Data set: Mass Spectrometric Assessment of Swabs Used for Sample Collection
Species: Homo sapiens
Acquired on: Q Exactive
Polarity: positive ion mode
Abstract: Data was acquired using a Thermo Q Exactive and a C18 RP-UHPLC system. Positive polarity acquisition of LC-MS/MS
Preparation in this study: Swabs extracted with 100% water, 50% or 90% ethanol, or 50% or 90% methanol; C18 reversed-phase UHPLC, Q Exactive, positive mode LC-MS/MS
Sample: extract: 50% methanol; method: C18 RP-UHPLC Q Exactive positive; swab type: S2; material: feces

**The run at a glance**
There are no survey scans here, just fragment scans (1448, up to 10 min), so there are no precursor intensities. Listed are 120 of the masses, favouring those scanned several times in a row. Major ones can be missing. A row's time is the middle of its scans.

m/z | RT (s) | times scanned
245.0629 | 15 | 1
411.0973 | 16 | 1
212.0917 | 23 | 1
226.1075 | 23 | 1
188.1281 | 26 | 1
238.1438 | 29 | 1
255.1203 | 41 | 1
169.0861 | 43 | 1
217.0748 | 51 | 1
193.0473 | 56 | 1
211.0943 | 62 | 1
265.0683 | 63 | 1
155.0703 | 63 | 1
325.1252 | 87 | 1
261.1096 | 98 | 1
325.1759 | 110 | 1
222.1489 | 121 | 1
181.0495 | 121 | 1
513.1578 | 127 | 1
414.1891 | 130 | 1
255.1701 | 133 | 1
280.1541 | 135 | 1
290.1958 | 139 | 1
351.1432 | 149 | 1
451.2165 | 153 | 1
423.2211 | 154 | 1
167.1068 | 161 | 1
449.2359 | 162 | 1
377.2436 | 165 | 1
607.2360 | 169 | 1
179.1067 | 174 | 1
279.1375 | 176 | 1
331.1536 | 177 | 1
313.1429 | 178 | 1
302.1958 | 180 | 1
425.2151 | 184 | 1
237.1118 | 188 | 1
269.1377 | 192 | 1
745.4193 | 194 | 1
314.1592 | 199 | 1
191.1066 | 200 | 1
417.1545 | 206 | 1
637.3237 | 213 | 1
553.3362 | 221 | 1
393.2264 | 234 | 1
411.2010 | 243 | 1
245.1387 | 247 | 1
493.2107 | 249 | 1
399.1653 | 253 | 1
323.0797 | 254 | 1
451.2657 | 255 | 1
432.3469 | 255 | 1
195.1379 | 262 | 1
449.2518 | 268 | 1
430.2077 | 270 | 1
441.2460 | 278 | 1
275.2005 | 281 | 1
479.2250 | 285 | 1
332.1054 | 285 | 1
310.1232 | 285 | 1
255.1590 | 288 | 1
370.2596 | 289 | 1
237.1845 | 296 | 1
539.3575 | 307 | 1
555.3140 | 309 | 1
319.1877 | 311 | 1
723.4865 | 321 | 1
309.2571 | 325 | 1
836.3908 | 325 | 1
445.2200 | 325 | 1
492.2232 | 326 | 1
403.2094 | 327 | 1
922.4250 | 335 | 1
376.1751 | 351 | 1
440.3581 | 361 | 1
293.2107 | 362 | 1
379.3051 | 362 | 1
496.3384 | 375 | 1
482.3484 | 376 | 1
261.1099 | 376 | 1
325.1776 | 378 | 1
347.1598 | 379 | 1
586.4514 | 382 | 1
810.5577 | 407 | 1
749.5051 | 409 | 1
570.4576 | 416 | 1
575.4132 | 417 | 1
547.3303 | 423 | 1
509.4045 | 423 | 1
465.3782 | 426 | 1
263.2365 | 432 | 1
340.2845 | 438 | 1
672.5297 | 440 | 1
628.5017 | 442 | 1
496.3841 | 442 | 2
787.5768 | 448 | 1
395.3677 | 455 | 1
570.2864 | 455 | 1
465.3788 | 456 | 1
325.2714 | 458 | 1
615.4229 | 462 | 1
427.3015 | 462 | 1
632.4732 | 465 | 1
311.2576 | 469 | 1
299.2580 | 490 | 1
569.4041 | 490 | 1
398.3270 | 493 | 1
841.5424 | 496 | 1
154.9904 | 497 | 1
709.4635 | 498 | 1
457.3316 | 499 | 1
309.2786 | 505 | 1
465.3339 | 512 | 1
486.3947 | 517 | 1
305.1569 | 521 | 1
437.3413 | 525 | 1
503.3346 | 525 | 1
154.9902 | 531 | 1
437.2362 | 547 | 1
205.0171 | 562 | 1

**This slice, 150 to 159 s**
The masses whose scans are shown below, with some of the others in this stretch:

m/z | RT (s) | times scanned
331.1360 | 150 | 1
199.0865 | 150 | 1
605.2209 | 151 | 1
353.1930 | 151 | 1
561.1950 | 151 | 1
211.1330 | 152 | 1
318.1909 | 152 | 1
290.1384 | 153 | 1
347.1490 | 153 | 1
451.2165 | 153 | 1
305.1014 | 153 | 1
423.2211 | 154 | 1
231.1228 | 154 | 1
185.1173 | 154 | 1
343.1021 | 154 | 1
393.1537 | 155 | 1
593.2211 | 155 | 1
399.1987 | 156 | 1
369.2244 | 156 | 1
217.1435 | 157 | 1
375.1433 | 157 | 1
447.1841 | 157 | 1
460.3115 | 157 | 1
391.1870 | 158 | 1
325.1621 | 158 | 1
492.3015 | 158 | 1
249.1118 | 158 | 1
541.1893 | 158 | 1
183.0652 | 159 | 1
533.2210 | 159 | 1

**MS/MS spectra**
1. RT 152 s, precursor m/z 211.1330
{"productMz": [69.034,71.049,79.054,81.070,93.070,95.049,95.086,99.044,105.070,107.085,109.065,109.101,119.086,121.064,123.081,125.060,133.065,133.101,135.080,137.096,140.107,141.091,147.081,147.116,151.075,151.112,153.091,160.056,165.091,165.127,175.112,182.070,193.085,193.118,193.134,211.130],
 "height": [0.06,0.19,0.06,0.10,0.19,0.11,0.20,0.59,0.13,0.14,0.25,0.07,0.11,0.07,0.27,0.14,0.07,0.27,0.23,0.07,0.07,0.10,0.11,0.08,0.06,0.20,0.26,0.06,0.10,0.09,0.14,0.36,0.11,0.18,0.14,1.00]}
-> Precursor loses 2 H2O to 175.112, CH2O2 to 165.127, C2H6O to 165.091, C2H4O2 to 151.112. Small ions: 165.127 C11H17O+, 151.112 C10H15O+, 135.080 C9H11O+, 133.101 C10H13+, 125.060 C7H9O2+, 123.081 C8H11O+, 119.086 C9H11+, 109.101 C8H13+, 109.065 C7H9O+, 107.085 C8H11+, 105.070 C8H9+, 99.044 C5H7O2+, 95.086 C7H11+, 95.049 C6H7O+, 93.070 C7H9+, 81.070 C6H9+, 79.054 C6H7+, 71.049 C4H7O+, 69.034 C4H5O+. No formula scored well. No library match.

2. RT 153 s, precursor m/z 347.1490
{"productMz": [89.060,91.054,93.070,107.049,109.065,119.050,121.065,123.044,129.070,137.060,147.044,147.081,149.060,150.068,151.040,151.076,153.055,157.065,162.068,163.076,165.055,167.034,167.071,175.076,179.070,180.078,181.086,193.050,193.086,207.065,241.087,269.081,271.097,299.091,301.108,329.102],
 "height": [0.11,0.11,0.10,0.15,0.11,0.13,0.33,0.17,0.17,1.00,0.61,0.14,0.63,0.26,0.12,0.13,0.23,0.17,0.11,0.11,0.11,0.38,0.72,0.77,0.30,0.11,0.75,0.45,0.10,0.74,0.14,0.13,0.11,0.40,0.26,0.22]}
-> The ion is C19H23O6+. Confidence 0.99.
Annotated peaks:
  89.060 = C4H9O2+
  91.054 = C7H7+
  93.070 = C7H9+
  107.049 = C7H7O+
  109.065 = C7H9O+
  119.050 = C8H7O+
  121.065 = C8H9O+
  123.044 = C7H7O2+
  129.070 = C10H9+
  137.060 = C8H9O2+
  147.044 = C9H7O2+
  147.081 = C10H11O+
  149.060 = C9H9O2+
  150.068 = C9H10O2+•
  151.040 = C8H7O3+
  151.076 = C9H11O2+
  153.055 = C8H9O3+
  157.065 = C11H9O+
  162.068 = C10H10O2+•
  163.076 = C10H11O2+
  165.055 = C9H9O3+
  167.034 = C8H7O4+
  167.071 = C9H11O3+
  175.076 = C11H11O2+
  179.070 = C10H11O3+
  180.078 = C10H12O3+•
  181.086 = C10H13O3+
  193.050 = C10H9O4+
  193.086 = C11H13O3+
  207.065 = C11H11O4+
  241.087 = C15H13O3+
  269.081 = C16H13O4+
  271.097 = C16H15O4+ (loss of C3H8O2)
  299.091 = C17H15O5+
  301.108 = C17H17O5+ (loss of C2H6O)

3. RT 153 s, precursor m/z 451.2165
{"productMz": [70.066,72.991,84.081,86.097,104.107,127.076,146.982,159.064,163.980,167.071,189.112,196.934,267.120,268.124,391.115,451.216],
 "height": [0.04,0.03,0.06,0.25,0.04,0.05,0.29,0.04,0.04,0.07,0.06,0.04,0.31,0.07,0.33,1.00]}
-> Small ions: 167.071 C9H11O3+, 127.076 C7H11O2+, 104.107 C5H14NO+, 86.097 C5H12N+, 84.081 C5H10N+, 70.066 C4H8N+. Possible markers: 86.097 (leucine or isoleucine immonium), 84.081 (lysine or pipecolate immonium). No formula scored well. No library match.

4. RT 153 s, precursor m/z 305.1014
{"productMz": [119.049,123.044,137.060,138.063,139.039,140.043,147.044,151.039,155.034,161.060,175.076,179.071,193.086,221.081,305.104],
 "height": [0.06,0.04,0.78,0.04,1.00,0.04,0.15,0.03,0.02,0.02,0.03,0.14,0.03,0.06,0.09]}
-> [M+H]+ of C16H16O6; best candidate, uncertain: Symplocosidin, COc1cc(C2Oc3cc(O)cc(O)c3CC2O)ccc1O. Confidence 0.58. Likely class: Flavonoids.
Ranked candidates for C16H16O6 [M+H]+:
  Symplocosidin, COc1cc(C2Oc3cc(O)cc(O)c3CC2O)ccc1O (58%)
  4'-O-Methylcatechin, COc1ccc(C2Oc3cc(O)cc(O)c3CC2O)cc1O (10%)
  none of these (32%)
Annotated peaks:
  119.049 = C8H7O+
  123.044 = C7H7O2+
  137.060 = C8H9O2+
  139.039 = C7H7O3+
  147.044 = C9H7O2+
  179.071 = C10H11O3+
  221.081 = C12H13O4+ (loss of C4H4O2)
  305.104 = C16H17O6+ precursor

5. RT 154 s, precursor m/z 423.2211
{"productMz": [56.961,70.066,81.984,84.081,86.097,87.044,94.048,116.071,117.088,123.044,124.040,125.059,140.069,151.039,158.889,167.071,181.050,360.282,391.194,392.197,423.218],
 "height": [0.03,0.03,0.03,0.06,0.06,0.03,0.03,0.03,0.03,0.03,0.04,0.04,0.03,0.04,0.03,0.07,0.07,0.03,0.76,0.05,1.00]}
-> Tentative composition C17H36NaO10+. Another ion of the same compound would help confirm this. Confidence 0.60.
Annotated peaks:
  87.044 = C4H7O2+
  123.044 = C7H7O2+
  125.059 = C7H9O2+
  151.039 = C8H7O3+
  167.071 = C9H11O3+
  181.050 = C9H9O4+
  391.194 = C16H32NaO9+ (loss of CH4O)
  423.218 = C17H36NaO10+ precursor

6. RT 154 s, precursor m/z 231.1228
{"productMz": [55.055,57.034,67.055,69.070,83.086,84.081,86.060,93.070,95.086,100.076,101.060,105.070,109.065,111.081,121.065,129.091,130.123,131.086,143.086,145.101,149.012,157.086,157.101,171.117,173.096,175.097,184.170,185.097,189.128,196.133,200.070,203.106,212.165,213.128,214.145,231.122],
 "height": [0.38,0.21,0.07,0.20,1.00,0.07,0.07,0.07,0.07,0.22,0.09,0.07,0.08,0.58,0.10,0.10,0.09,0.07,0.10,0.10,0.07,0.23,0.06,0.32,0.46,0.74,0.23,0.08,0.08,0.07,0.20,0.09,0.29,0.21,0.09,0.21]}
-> The ion is C11H19O5+. A better scan would help confirm this. Confidence 0.97.
Ranked candidates for C11H18O5 [M+H]+:
  8-(oxiran-2-ylmethoxy)-8-oxooctanoic acid, O=C(O)CCCCCCC(=O)OCC1CO1 (24%)
  none of these (76%)
Annotated peaks:
  55.055 = C4H7+
  57.034 = C3H5O+
  67.055 = C5H7+
  69.070 = C5H9+
  83.086 = C6H11+
  93.070 = C7H9+
  95.086 = C7H11+
  101.060 = C5H9O2+
  105.070 = C8H9+
  109.065 = C7H9O+
  111.081 = C7H11O+
  121.065 = C8H9O+
  129.091 = C7H13O2+
  131.086 = C10H11+
  157.086 = C8H13O3+ (loss of C3H6O2)
  175.097 = C8H15O4+ (loss of C3H4O)
  231.122 = C11H19O5+ precursor

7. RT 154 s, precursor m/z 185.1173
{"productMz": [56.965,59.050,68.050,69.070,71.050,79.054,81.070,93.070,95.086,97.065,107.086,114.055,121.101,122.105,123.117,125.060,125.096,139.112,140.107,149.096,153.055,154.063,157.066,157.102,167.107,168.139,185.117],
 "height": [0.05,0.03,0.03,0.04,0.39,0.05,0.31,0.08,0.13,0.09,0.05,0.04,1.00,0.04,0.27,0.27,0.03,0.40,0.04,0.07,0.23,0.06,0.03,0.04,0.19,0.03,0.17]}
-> The ion is C10H17O3+. Confidence 1.00.
Annotated peaks:
  71.050 = C4H7O+
  79.054 = C6H7+
  81.070 = C6H9+
  93.070 = C7H9+ (loss of C3H8O3)
  95.086 = C7H11+ (loss of C3H6O3)
  97.065 = C6H9O+ (loss of C4H8O2)
  107.086 = C8H11+ (loss of C2H6O3)
  121.101 = C9H13+ (loss of CH2O2 + H2O)
  123.117 = C9H15+ (loss of CH2O3)
  125.060 = C7H9O2+ (loss of C3H8O)
  139.112 = C9H15O+ (loss of CH2O2)
  149.096 = C10H13O+ (loss of 2 H2O)
  167.107 = C10H15O2+ (loss of H2O)
  185.117 = C10H17O3+ precursor

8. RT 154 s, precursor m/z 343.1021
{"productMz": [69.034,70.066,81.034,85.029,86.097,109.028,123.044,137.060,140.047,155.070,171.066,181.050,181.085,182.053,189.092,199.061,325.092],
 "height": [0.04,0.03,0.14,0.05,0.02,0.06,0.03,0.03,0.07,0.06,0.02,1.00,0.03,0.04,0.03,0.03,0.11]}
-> [M+H-H2O]+ of C15H20O10; a weak lead is COc1cc(C(=O)OCC2OC(O)C(O)C(O)C2O)cc(OC)c1O or something close to it. Confidence 0.52. Likely class: Tannins.
Ranked candidates for C15H20O10 [M+H-H2O]+:
  COc1cc(C(=O)OCC2OC(O)C(O)C(O)C2O)cc(OC)c1O (41%)
  Benzoic acid + 1O, 2MeO, O-Hex, COc1cc(C(=O)OC2OC(CO)C(O)C(O)C2O)cc(OC)c1O (5%)
  none of these (54%)
Annotated peaks:
  69.034 = C4H5O+
  81.034 = C5H5O+
  85.029 = C4H5O2+
  109.028 = C6H5O2+
  155.070 = C8H11O3+
  181.050 = C9H9O4+
  325.092 = C15H17O8+ (loss of H2O)

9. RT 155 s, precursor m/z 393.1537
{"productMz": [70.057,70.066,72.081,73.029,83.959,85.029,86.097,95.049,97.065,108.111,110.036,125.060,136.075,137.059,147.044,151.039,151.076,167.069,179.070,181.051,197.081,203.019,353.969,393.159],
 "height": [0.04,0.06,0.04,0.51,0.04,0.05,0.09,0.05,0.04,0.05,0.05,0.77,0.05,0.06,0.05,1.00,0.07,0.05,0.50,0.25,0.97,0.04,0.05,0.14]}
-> The ion is C20H25O8+. Confidence 1.00. Likely class: Organooxygen compounds.
Annotated peaks:
  73.029 = C3H5O2+
  85.029 = C4H5O2+
  95.049 = C6H7O+
  97.065 = C6H9O+
  125.060 = C7H9O2+
  137.059 = C8H9O2+
  147.044 = C9H7O2+
  151.039 = C8H7O3+
  151.076 = C9H11O2+
  179.070 = C10H11O3+
  181.051 = C9H9O4+
  197.081 = C10H13O4+
  393.159 = C20H25O8+ precursor

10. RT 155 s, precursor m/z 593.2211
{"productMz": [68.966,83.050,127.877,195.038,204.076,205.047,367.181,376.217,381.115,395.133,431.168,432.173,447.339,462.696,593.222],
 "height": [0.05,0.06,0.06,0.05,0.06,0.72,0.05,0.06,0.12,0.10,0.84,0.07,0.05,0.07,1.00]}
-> C27H38NaO13+; most likely C27H38O13 as [M+Na]+. No structure assigned. Confidence 0.98. Likely class: Lignan glycosides.
Ranked candidates for C27H38O13 [M+Na]+:
  COc1cc(CCCO)ccc1OC(CO)C(O)c1cc(OC)c(OC2OC(CO)C(O)C(O)C2O)c(OC)c1 (in silico) (14%)
  none of these (86%)
Annotated peaks:
  83.050 = C5H7O+
  205.047 = C9H10NaO4+
  381.115 = C16H22NaO9+
  431.168 = C21H28NaO8+
  593.222 = C27H38NaO13+ precursor

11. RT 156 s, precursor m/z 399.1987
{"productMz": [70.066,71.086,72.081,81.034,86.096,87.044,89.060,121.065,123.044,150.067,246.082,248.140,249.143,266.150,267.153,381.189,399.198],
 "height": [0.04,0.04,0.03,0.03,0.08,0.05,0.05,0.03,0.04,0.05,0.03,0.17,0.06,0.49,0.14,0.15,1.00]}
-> Precursor loses H2O to 381.189. Small ions: 123.044 C7H7O2+, 121.065 C8H9O+, 89.060 C4H9O2+, 87.044 C4H7O2+, 86.096 C5H12N+, 81.034 C5H5O+, 72.081 C4H10N+, 71.086 C5H11+, 70.066 C4H8N+. Possible markers: 86.096 (leucine or isoleucine immonium). No formula scored well. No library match.

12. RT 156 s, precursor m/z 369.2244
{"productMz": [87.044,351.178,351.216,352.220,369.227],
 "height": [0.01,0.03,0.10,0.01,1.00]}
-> C18H34NaO6+; most likely C18H34O6 as [M+Na]+. No structure assigned. Confidence 0.99.
Ranked candidates for C18H34O6 [M+Na]+:
  Phloionic acid, O=C(O)CCCCCCCC(O)C(O)CCCCCCCC(=O)O (14%)
  13-(2,3-dihydroxycyclopentyl)-6,7-dihydroxytridecanoic acid, O=C(O)CCCCC(O)C(O)CCCCCCC1CCC(O)C1O (3%)
  none of these (83%)
Annotated peaks:
  87.044 = C4H7O2+
  351.216 = C18H32NaO5+ (loss of H2O)
  369.227 = C18H34NaO6+ precursor

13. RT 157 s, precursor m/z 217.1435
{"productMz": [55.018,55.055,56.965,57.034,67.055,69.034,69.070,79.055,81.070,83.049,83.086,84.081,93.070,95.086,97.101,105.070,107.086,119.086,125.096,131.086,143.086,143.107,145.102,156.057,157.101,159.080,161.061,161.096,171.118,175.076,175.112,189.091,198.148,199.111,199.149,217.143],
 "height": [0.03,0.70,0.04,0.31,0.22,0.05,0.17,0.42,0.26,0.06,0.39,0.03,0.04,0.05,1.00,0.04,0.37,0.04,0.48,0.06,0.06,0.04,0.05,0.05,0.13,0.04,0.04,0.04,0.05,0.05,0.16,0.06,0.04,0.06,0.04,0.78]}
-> Tentatively the lipid MG 8:0;O (C11H22O5, [M+H-H2O]+). Confidence 0.76.
Annotated peaks:
  55.055 = C4H7+
  57.034 = C3H5O+
  67.055 = C5H7+
  69.034 = C4H5O+
  69.070 = C5H9+
  79.055 = C6H7+
  81.070 = C6H9+
  83.049 = C5H7O+
  83.086 = C6H11+
  95.086 = C7H11+
  97.101 = C7H13+
  105.070 = C8H9+
  107.086 = C8H11+
  125.096 = C8H13O+ (loss of C3H8O3)
  131.086 = C10H11+
  143.107 = C8H15O2+ (loss of C3H6O2)
  145.102 = C11H13+
  217.143 = C11H21O4+ precursor

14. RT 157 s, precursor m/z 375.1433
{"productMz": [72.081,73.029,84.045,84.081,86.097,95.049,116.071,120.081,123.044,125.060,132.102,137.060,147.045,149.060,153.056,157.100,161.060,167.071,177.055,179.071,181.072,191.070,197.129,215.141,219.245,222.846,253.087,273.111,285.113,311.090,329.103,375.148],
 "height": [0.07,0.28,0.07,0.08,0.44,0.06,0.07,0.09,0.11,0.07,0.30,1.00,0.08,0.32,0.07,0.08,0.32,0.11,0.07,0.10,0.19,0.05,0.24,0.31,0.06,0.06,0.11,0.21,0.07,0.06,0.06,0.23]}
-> Small ions: 132.102 C6H14NO2+, 125.060 C7H9O2+, 123.044 C7H7O2+, 120.081 C8H10N+, 116.071 C5H10NO2+, 95.049 C6H7O+, 86.097 C5H12N+, 84.081 C5H10N+, 84.045 C4H6NO+, 73.029 C3H5O2+, 72.081 C4H10N+. Possible markers: 86.097 (leucine or isoleucine immonium). No formula scored well. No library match.

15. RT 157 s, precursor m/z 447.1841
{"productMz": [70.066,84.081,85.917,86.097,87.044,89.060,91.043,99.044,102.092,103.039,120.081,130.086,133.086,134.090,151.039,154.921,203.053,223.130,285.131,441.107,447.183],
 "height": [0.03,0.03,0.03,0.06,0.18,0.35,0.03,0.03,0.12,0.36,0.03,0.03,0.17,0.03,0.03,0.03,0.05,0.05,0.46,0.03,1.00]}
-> Precursor loses C6H10O5 to 285.131. Small ions: 133.086 C6H13O3+, 130.086 C6H12NO2+, 120.081 C8H10N+, 103.039 C4H7O3+, 102.092 C5H12NO+, 99.044 C5H7O2+, 89.060 C4H9O2+, 87.044 C4H7O2+, 86.097 C5H12N+, 84.081 C5H10N+, 70.066 C4H8N+. Possible markers: 133.086 (polyethylene glycol unit), 89.060 (polyethylene glycol unit). No formula scored well. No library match.

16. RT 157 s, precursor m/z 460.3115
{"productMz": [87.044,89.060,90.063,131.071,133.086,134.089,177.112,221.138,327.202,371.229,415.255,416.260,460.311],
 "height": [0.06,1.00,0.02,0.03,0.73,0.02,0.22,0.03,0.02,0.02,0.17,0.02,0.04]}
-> [M+NH4]+ of C20H42O10; best candidate, uncertain: PEG-10EO, CCOCCOCCOCCOCCOCCOCCOCCOCCOCCO. Confidence 0.55. Likely class: Organooxygen compounds.
Ranked candidates for C20H42O10 [M+NH4]+:
  PEG-10EO, CCOCCOCCOCCOCCOCCOCCOCCOCCOCCO (55%)
  none of these (45%)
Annotated peaks:
  87.044 = C4H7O2+
  89.060 = C4H9O2+
  133.086 = C6H13O3+
  177.112 = C8H17O4+
  415.255 = C18H39O10+ (loss of C2H7N)
  460.311 = C20H46NO10+ precursor

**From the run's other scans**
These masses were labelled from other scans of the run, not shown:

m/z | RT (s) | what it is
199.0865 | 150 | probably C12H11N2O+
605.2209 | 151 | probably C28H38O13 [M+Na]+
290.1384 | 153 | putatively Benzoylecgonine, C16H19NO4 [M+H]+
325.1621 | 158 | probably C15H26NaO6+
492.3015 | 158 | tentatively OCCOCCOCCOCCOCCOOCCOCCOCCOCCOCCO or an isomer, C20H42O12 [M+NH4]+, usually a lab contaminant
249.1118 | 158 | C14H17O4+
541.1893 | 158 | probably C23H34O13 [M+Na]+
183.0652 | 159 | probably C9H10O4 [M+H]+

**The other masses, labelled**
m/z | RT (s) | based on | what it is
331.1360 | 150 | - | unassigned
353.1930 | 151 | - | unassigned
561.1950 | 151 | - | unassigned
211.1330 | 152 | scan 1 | unassigned
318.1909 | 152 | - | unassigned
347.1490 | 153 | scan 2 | C19H23O6+
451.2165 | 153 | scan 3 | unassigned
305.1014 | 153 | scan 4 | tentatively Symplocosidin, C16H16O6 [M+H]+
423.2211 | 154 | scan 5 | tentatively C17H36NaO10+
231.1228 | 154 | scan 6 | probably C11H19O5+
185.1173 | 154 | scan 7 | C10H17O3+
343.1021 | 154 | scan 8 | tentatively COc1cc(C(=O)OCC2OC(O)C(O)C(O)C2O)cc(OC)c1O or an isomer, C15H20O10 [M+H-H2O]+
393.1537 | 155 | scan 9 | C20H25O8+
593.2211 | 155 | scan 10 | probably C27H38O13 [M+Na]+
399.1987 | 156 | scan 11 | unassigned
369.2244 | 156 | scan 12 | probably C18H34O6 [M+Na]+
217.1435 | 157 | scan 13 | tentatively MG 8:0;O, C11H22O5 [M+H-H2O]+
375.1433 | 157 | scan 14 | unassigned
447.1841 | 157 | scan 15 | unassigned
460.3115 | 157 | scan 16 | tentatively PEG-10EO, C20H42O10 [M+NH4]+, usually a lab contaminant
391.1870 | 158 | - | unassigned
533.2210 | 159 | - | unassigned